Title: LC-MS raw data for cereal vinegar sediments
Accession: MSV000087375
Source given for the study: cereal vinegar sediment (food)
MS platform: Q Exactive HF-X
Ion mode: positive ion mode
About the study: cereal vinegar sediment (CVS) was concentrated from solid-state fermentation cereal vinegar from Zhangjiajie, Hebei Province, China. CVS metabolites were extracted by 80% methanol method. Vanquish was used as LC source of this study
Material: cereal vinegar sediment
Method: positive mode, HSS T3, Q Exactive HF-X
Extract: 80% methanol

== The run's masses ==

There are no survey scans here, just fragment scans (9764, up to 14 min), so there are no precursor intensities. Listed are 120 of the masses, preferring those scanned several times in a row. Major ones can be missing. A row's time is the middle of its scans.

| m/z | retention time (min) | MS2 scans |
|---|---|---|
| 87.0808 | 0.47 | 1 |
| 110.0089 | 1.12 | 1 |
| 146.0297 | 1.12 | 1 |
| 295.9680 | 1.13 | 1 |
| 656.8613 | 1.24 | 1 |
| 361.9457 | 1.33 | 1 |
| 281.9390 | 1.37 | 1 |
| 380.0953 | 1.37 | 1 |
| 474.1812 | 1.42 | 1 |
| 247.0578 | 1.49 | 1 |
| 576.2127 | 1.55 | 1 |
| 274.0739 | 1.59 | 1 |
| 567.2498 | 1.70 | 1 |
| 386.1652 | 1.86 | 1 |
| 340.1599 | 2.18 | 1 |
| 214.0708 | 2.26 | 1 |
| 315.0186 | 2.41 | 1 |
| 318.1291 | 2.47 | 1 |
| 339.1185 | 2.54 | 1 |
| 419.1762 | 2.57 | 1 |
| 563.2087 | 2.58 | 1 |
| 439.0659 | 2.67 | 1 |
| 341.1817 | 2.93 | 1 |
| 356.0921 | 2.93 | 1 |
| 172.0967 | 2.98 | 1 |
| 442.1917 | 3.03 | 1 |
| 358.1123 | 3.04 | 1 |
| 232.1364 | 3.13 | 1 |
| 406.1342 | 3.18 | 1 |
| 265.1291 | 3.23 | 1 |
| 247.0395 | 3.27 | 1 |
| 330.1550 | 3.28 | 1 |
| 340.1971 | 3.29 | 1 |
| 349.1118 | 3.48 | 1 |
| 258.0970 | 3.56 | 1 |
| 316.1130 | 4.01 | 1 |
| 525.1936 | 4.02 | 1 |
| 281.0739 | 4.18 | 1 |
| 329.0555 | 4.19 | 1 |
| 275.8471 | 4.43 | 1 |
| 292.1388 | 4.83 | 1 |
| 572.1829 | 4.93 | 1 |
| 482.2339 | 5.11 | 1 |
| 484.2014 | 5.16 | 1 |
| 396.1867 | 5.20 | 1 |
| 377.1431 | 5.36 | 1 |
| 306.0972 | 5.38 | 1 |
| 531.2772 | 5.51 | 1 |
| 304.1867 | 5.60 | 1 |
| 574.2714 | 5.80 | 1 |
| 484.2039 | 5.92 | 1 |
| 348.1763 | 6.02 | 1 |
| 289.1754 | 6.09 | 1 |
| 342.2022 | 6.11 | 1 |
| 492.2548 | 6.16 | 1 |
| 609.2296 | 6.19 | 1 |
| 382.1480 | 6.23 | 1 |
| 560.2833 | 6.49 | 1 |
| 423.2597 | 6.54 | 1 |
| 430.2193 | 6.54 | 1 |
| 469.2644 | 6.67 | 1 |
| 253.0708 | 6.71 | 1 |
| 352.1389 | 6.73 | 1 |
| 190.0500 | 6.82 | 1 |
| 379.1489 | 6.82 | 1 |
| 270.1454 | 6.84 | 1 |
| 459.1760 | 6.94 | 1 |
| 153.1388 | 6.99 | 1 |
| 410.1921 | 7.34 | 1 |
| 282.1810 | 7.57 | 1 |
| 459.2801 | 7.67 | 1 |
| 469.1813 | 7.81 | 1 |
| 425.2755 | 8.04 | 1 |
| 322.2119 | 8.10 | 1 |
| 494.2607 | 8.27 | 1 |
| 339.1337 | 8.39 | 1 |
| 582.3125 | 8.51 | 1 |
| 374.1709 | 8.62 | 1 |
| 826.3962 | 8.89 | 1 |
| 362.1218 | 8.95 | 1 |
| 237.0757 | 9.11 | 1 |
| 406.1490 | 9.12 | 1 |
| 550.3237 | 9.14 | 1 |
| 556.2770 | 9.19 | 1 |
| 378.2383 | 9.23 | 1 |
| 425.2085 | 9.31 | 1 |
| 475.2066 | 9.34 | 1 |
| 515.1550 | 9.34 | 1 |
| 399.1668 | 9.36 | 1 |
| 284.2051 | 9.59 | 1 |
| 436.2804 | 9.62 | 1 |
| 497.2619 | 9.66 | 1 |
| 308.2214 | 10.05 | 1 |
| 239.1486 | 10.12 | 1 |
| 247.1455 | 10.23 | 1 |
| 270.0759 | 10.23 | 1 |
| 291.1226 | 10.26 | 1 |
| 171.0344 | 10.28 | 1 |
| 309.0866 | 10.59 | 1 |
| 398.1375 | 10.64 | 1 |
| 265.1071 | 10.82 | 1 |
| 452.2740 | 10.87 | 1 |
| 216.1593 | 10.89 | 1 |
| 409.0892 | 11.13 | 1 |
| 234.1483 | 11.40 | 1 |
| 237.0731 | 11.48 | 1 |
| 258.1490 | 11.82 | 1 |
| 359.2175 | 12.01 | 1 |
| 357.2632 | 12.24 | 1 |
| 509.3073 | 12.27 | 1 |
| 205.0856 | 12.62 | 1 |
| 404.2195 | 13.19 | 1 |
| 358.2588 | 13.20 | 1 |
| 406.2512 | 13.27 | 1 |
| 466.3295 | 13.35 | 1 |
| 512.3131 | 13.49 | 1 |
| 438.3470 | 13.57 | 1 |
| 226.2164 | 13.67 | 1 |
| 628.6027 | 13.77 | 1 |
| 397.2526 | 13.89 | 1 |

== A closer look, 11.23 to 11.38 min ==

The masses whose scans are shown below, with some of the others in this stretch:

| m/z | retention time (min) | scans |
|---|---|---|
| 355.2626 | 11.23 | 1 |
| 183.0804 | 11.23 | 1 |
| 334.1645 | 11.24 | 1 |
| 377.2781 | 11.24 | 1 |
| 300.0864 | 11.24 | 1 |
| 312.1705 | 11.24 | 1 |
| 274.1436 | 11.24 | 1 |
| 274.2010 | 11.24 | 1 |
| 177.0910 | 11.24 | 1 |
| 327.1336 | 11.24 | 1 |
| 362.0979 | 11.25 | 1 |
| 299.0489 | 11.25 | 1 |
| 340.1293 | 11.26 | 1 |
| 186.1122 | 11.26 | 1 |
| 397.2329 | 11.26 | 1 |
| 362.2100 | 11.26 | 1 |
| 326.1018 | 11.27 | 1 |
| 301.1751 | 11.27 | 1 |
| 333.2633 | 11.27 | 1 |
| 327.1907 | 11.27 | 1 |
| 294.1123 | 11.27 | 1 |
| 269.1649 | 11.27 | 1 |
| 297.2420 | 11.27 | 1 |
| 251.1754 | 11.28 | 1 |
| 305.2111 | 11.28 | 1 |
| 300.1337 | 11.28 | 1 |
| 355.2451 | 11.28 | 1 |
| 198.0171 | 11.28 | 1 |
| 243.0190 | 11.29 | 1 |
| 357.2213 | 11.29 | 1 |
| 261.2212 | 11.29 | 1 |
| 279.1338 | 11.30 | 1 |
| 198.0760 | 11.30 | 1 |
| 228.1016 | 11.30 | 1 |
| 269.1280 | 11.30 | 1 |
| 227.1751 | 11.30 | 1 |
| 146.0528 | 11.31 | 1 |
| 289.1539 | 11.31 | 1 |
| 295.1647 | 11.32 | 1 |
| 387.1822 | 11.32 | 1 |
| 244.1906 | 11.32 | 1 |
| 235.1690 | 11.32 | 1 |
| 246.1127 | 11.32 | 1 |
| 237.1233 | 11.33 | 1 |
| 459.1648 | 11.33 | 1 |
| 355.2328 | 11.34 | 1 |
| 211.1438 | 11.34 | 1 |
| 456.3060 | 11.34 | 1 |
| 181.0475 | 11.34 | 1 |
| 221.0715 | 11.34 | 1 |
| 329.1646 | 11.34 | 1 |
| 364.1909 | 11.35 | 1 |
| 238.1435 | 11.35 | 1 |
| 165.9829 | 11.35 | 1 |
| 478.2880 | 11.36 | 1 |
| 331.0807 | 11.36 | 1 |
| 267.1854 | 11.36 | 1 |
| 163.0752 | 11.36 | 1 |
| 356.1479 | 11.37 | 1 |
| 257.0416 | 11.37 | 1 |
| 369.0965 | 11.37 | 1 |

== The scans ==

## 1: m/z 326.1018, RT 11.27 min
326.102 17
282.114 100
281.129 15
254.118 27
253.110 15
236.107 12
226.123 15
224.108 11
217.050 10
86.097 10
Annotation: Tentative composition C18H16NO5+.
Peak assignments: 217.050 = C12H9O4+; 224.108 = C15H14NO+; 226.123 = C15H16NO+ (loss of C3O4); 254.118 = C16H16NO2+ (loss of C2O3); 282.114 = C17H16NO3+ (loss of CO2); 326.102 = C18H16NO5+ precursor

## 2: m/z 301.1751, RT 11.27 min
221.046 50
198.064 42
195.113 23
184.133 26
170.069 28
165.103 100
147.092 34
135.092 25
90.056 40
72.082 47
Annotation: Low-mass fragments fit 165.103 C9H13N2O+, 147.092 C9H11N2+, 135.092 C8H11N2+, 90.056 C3H8NO2+, 72.082 C4H10N+.

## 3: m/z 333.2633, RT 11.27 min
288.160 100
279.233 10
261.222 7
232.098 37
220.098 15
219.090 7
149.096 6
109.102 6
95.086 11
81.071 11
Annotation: Tentative composition C18H37O5+. This ion alone may not settle the call. Much of the strong signal is not assigned to this ion.

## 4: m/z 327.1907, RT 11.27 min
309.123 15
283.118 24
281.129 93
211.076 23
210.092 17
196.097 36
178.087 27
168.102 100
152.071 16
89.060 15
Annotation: Ion C16H27N2O5+, likely [M+H]+ of C16H26N2O5; structure open.
Peak assignments: 89.060 = C4H9O2+; 152.071 = C8H10NO2+; 168.102 = C9H14NO2+; 178.087 = C10H12NO2+; 196.097 = C10H14NO3+; 210.092 = C14H12NO+

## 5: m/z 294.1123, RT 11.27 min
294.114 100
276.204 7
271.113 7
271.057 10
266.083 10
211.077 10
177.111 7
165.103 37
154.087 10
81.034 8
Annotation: Tentative composition C18H16NO3+. This ion alone may not settle the call.

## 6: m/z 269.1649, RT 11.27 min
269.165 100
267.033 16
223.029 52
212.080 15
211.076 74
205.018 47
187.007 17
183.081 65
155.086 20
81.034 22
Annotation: Tentative composition C17H21N2O+. This scan alone may not settle the call.

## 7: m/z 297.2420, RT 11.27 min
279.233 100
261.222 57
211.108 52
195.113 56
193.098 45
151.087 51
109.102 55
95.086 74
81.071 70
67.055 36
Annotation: Precursor ion composition C18H33O3+; no structure assigned.
Peak assignments: 67.055 = C5H7+; 81.071 = C6H9+; 95.086 = C7H11+; 109.102 = C8H13+; 261.222 = C18H29O+ (loss of 2 H2O); 279.233 = C18H31O2+ (loss of H2O)

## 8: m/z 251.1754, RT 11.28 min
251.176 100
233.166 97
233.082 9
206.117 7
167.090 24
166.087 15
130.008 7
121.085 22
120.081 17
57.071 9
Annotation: Ion formula C14H23N2O2+; adduct and structure open.
Peak assignments: 57.071 = C4H9+; 120.081 = C8H10N+; 166.087 = C9H12NO2+ (loss of C5H11N); 233.166 = C14H21N2O+ (loss of H2O); 251.176 = C14H23N2O2+ precursor

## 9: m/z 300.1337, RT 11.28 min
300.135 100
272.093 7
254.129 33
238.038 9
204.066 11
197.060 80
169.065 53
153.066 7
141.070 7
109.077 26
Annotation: Level 4: C16H17N3O3 | [M+H]+.
Peak assignments: 109.077 = C6H9N2+; 141.070 = C11H9+; 153.066 = C7H9N2O2+; 169.065 = C12H9O+; 197.060 = C13H9O2+; 204.066 = C11H10NO3+ (loss of C5H8N2); 254.129 = C15H16N3O+ (loss of CH2O2); 300.135 = C16H18N3O3+ precursor

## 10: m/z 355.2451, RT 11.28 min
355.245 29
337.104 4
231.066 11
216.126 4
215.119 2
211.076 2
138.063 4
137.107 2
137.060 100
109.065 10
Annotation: Low-mass fragments fit 109.065 C7H9O+.

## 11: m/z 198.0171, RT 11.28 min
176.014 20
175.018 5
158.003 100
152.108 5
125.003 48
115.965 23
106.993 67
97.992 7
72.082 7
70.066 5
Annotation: No confident match or formula.

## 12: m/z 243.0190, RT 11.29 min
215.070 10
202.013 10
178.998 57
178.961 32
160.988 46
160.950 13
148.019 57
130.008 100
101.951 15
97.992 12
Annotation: Unassigned.

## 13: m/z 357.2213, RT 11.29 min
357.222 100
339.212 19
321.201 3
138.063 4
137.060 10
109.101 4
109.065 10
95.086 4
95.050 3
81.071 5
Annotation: Mass differences fit H2O to 339.212, 2 H2O to 321.201. Low-mass fragments fit 109.101 C8H13+, 109.065 C7H9O+, 95.086 C7H11+, 95.050 C6H7O+, 81.071 C6H9+.

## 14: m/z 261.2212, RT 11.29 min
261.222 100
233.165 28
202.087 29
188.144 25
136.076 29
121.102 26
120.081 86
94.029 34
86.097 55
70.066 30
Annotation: Low-mass fragments fit 121.102 C9H13+.

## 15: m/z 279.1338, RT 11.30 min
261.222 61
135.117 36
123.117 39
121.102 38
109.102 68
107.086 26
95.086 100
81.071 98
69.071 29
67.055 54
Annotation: Ranked ion formulas (unconfirmed): C14H19N2O4+, score 0.53. The first would be C14H18N2O4 as [M+H]+. If C14H19N2O4+: fragments: 135.117 C10H15+, 123.117 C9H15+, 121.102 C9H13+, 109.102 C8H13+, 107.086 C8H11+, 95.086 C7H11+, 81.071 C6H9+, 69.071 C5H9+, 67.055 C5H7+.

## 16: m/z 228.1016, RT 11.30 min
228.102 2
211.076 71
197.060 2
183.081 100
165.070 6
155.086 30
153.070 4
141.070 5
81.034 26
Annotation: Ion formula C14H14NO2+; adduct and structure open.
Peak assignments: 81.034 = C5H5O+; 141.070 = C11H9+ (loss of C3H5NO2); 155.086 = C12H11+ (loss of C2H3NO2); 165.070 = C13H9+ (loss of CH5NO2); 183.081 = C13H11O+ (loss of CH3NO); 211.076 = C14H11O2+ (loss of NH3); 228.102 = C14H14NO2+ precursor

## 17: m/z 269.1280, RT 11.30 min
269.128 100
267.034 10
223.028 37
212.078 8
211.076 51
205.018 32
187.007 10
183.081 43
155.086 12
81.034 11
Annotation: Ion formula C16H17N2O2+; adduct and structure open. This ion alone may not settle the call.
Peak assignments: 81.034 = C5H5O+; 155.086 = C12H11+; 183.081 = C13H11O+ (loss of C3H6N2O); 211.076 = C14H11O2+ (loss of C2H6N2); 269.128 = C16H17N2O2+ precursor

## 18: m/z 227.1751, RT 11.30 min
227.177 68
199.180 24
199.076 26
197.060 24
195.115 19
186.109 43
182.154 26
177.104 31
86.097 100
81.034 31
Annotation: Tentative composition C12H23N2O2+.

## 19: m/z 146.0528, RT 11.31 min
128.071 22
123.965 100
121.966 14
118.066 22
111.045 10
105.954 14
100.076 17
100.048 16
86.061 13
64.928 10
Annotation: Tentative composition C6H9O4+. What was isolated is the M+1 isotope of that ion.

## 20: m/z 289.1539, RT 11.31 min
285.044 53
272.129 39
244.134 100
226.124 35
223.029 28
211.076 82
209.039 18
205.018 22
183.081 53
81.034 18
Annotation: Mass differences fit NH3 to 272.129, CH3NO to 244.134. Low-mass fragments fit 81.034 C5H5O+.

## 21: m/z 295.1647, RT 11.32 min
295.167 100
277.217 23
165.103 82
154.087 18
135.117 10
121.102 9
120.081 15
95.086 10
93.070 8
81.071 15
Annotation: Ranked ion formulas (unconfirmed): C15H23N2O4+, score 0.85. The first would be C15H22N2O4 as [M+H]+. If C15H23N2O4+: peaks explained: 165.103 C9H13N2O+, 154.087 C8H12NO2+, 135.117 C10H15+, 121.102 C9H13+, 120.081 C8H10N+, 95.086 C7H11+, 93.070 C7H9+, 81.071 C6H9+.

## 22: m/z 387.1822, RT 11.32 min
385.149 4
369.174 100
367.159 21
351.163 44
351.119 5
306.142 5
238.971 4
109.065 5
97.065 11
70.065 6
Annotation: Level 4: C20H23FN4O3 | [M+H]+.
Peak assignments: 70.065 = C4H8N+; 97.065 = C6H9O+; 109.065 = C7H9O+; 306.142 = C19H17FN3+; 351.163 = C20H20FN4O+ (loss of 2 H2O); 369.174 = C20H22FN4O2+ (loss of H2O)

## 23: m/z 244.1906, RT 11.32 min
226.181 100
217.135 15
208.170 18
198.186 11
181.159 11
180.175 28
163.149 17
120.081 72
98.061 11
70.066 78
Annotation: Ion C13H26NO3+, likely [M+H]+ of C13H25NO3; structure open.
Peak assignments: 70.066 = C4H8N+; 98.061 = C5H8NO+; 120.081 = C8H10N+; 163.149 = C12H19+; 180.175 = C12H22N+ (loss of CH2O2 + H2O); 181.159 = C12H21O+ (loss of CH5NO2); 198.186 = C12H24NO+ (loss of CH2O2); 208.170 = C13H22NO+ (loss of 2 H2O); 226.181 = C13H24NO2+ (loss of H2O)

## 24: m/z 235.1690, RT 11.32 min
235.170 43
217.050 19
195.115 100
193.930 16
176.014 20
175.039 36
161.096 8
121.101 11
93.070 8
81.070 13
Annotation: Ion C15H23O2+, likely [M+H]+ of C15H22O2; structure open. Much of the strong signal is not assigned to this ion.

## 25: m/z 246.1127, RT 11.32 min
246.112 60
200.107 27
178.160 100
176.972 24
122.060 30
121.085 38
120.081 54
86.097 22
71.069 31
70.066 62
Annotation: Tentative composition C14H16NO3+.

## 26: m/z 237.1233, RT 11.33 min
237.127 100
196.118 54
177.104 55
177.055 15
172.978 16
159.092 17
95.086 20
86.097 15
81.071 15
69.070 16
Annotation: Mass differences fit C2H4O2 to 177.104. Low-mass fragments fit 159.092 C10H11N2+, 95.086 C7H11+, 86.097 C5H12N+, 81.071 C6H9+, 69.070 C5H9+.

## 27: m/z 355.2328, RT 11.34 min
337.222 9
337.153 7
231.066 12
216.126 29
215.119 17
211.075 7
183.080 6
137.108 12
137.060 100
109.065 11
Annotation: Ranked ion formulas (unconfirmed): C16H35O8+, score 0.60. The first would be C16H34O8 as [M+H]+. If C16H35O8+: fragment formulas: 337.222 C16H33O7+, 137.060 C8H9O2+, 109.065 C7H9O+.

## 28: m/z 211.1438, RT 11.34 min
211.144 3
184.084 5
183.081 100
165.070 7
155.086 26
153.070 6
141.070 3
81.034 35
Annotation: Ion C11H19N2O2+, likely [M+H]+ of C11H18N2O2; structure open. Much of the strong signal is not assigned to this ion.

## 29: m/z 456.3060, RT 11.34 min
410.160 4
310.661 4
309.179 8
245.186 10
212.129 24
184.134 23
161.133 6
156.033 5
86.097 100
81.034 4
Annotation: Ion C23H42N3O6+, likely [M+H]+ of C23H41N3O6; structure open. This ion alone may not settle the call.
Peak assignments: 86.097 = C5H12N+; 161.133 = C12H17+; 184.134 = C10H18NO2+; 212.129 = C11H18NO3+

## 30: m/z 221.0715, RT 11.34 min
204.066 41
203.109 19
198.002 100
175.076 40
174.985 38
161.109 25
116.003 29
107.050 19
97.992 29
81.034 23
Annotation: Low-mass fragments fit 107.050 C7H7O+, 81.034 C5H5O+.

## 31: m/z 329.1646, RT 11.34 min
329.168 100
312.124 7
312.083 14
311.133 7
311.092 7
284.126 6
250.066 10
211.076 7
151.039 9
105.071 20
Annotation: Low-mass fragments fit 105.071 C8H9+.

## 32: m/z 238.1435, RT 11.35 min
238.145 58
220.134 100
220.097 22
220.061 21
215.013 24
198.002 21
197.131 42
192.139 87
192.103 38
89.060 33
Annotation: Ion C13H20NO3+, likely [M+H]+ of C13H19NO3; structure open.
Peak assignments: 192.103 = C11H14NO2+ (loss of C2H6O); 192.139 = C12H18NO+ (loss of CH2O2); 220.134 = C13H18NO2+ (loss of H2O); 238.145 = C13H20NO3+ precursor

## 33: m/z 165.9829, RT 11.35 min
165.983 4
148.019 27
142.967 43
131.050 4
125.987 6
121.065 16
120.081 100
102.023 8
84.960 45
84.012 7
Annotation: Not annotated.

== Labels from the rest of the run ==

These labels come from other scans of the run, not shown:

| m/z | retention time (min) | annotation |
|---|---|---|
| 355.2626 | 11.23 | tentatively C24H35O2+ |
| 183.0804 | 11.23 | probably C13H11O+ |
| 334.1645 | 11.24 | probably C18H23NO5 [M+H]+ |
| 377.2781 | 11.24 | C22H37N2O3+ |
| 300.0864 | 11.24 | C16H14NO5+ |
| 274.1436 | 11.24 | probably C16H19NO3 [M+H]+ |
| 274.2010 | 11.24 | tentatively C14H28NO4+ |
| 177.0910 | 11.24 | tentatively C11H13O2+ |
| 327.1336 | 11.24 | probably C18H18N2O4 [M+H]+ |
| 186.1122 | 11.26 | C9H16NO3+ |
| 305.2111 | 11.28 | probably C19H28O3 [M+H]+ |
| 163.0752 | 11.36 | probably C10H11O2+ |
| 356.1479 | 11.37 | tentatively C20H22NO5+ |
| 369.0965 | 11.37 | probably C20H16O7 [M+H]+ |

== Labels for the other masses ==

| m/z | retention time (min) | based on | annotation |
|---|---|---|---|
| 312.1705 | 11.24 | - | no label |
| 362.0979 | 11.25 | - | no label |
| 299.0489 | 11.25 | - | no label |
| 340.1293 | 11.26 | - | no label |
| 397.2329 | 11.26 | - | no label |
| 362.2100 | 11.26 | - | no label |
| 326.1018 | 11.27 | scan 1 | tentatively C18H16NO5+ |
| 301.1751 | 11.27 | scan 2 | no label |
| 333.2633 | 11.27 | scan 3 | tentatively C18H37O5+ (the spectrum may be mixed) |
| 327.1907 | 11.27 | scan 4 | probably C16H26N2O5 [M+H]+ |
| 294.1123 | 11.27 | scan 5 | tentatively C18H16NO3+ |
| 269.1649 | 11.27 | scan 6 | tentatively C17H21N2O+ |
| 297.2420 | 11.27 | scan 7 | C18H33O3+ |
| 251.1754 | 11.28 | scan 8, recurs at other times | C14H23N2O2+ (perhaps background, or a peak's tail) |
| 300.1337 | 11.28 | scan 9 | probably C16H17N3O3 [M+H]+ |
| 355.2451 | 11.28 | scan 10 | no label |
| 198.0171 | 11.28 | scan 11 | no label |
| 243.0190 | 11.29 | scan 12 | no label |
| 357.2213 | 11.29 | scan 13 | no label |
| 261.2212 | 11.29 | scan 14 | no label |
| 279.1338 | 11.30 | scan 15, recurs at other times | no label (perhaps background, or a peak's tail) |
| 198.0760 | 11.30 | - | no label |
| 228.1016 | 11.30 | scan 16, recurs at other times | C14H14NO2+ (perhaps background, or a peak's tail) |
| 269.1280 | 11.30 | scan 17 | probably C16H17N2O2+ |
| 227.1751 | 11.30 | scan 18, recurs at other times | tentatively C12H23N2O2+ (perhaps background, or a peak's tail) |
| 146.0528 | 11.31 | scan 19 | perhaps an isotope peak of C6H9O4+ |
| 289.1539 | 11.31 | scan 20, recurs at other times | no label (perhaps background, or a peak's tail) |
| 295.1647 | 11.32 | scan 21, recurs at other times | no label (perhaps background, or a peak's tail) |
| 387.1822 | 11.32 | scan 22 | probably C20H23FN4O3 [M+H]+ |
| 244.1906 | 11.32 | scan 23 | probably C13H25NO3 [M+H]+ |
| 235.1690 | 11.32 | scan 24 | probably C15H22O2 [M+H]+ (the spectrum may be mixed) |
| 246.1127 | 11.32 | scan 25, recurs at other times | tentatively C14H16NO3+ (perhaps background, or a peak's tail) |
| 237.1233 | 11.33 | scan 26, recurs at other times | no label (perhaps background, or a peak's tail) |
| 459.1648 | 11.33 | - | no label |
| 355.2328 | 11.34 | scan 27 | no label |
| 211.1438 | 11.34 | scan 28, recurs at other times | probably C11H18N2O2 [M+H]+ (the spectrum may be mixed) (perhaps background, or a peak's tail) |
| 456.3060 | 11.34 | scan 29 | probably C23H41N3O6 [M+H]+ |
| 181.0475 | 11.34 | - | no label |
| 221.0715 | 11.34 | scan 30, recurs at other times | no label (perhaps background, or a peak's tail) |
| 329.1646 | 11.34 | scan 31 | no label |
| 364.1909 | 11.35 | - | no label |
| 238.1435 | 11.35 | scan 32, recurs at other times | probably C13H19NO3 [M+H]+ (perhaps background, or a peak's tail) |
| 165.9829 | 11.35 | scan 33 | no label |
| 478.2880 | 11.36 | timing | probably [M+Na]+ of the molecule that gives 456.3060 (C23H41N3O6) |
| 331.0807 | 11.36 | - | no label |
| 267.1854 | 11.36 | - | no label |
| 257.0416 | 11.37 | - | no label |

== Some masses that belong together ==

- At 11.34 min, 2 masses probably come from one molecule, C23H41N3O6: 456.3060 [M+H]+ and 478.2880 [M+Na]+.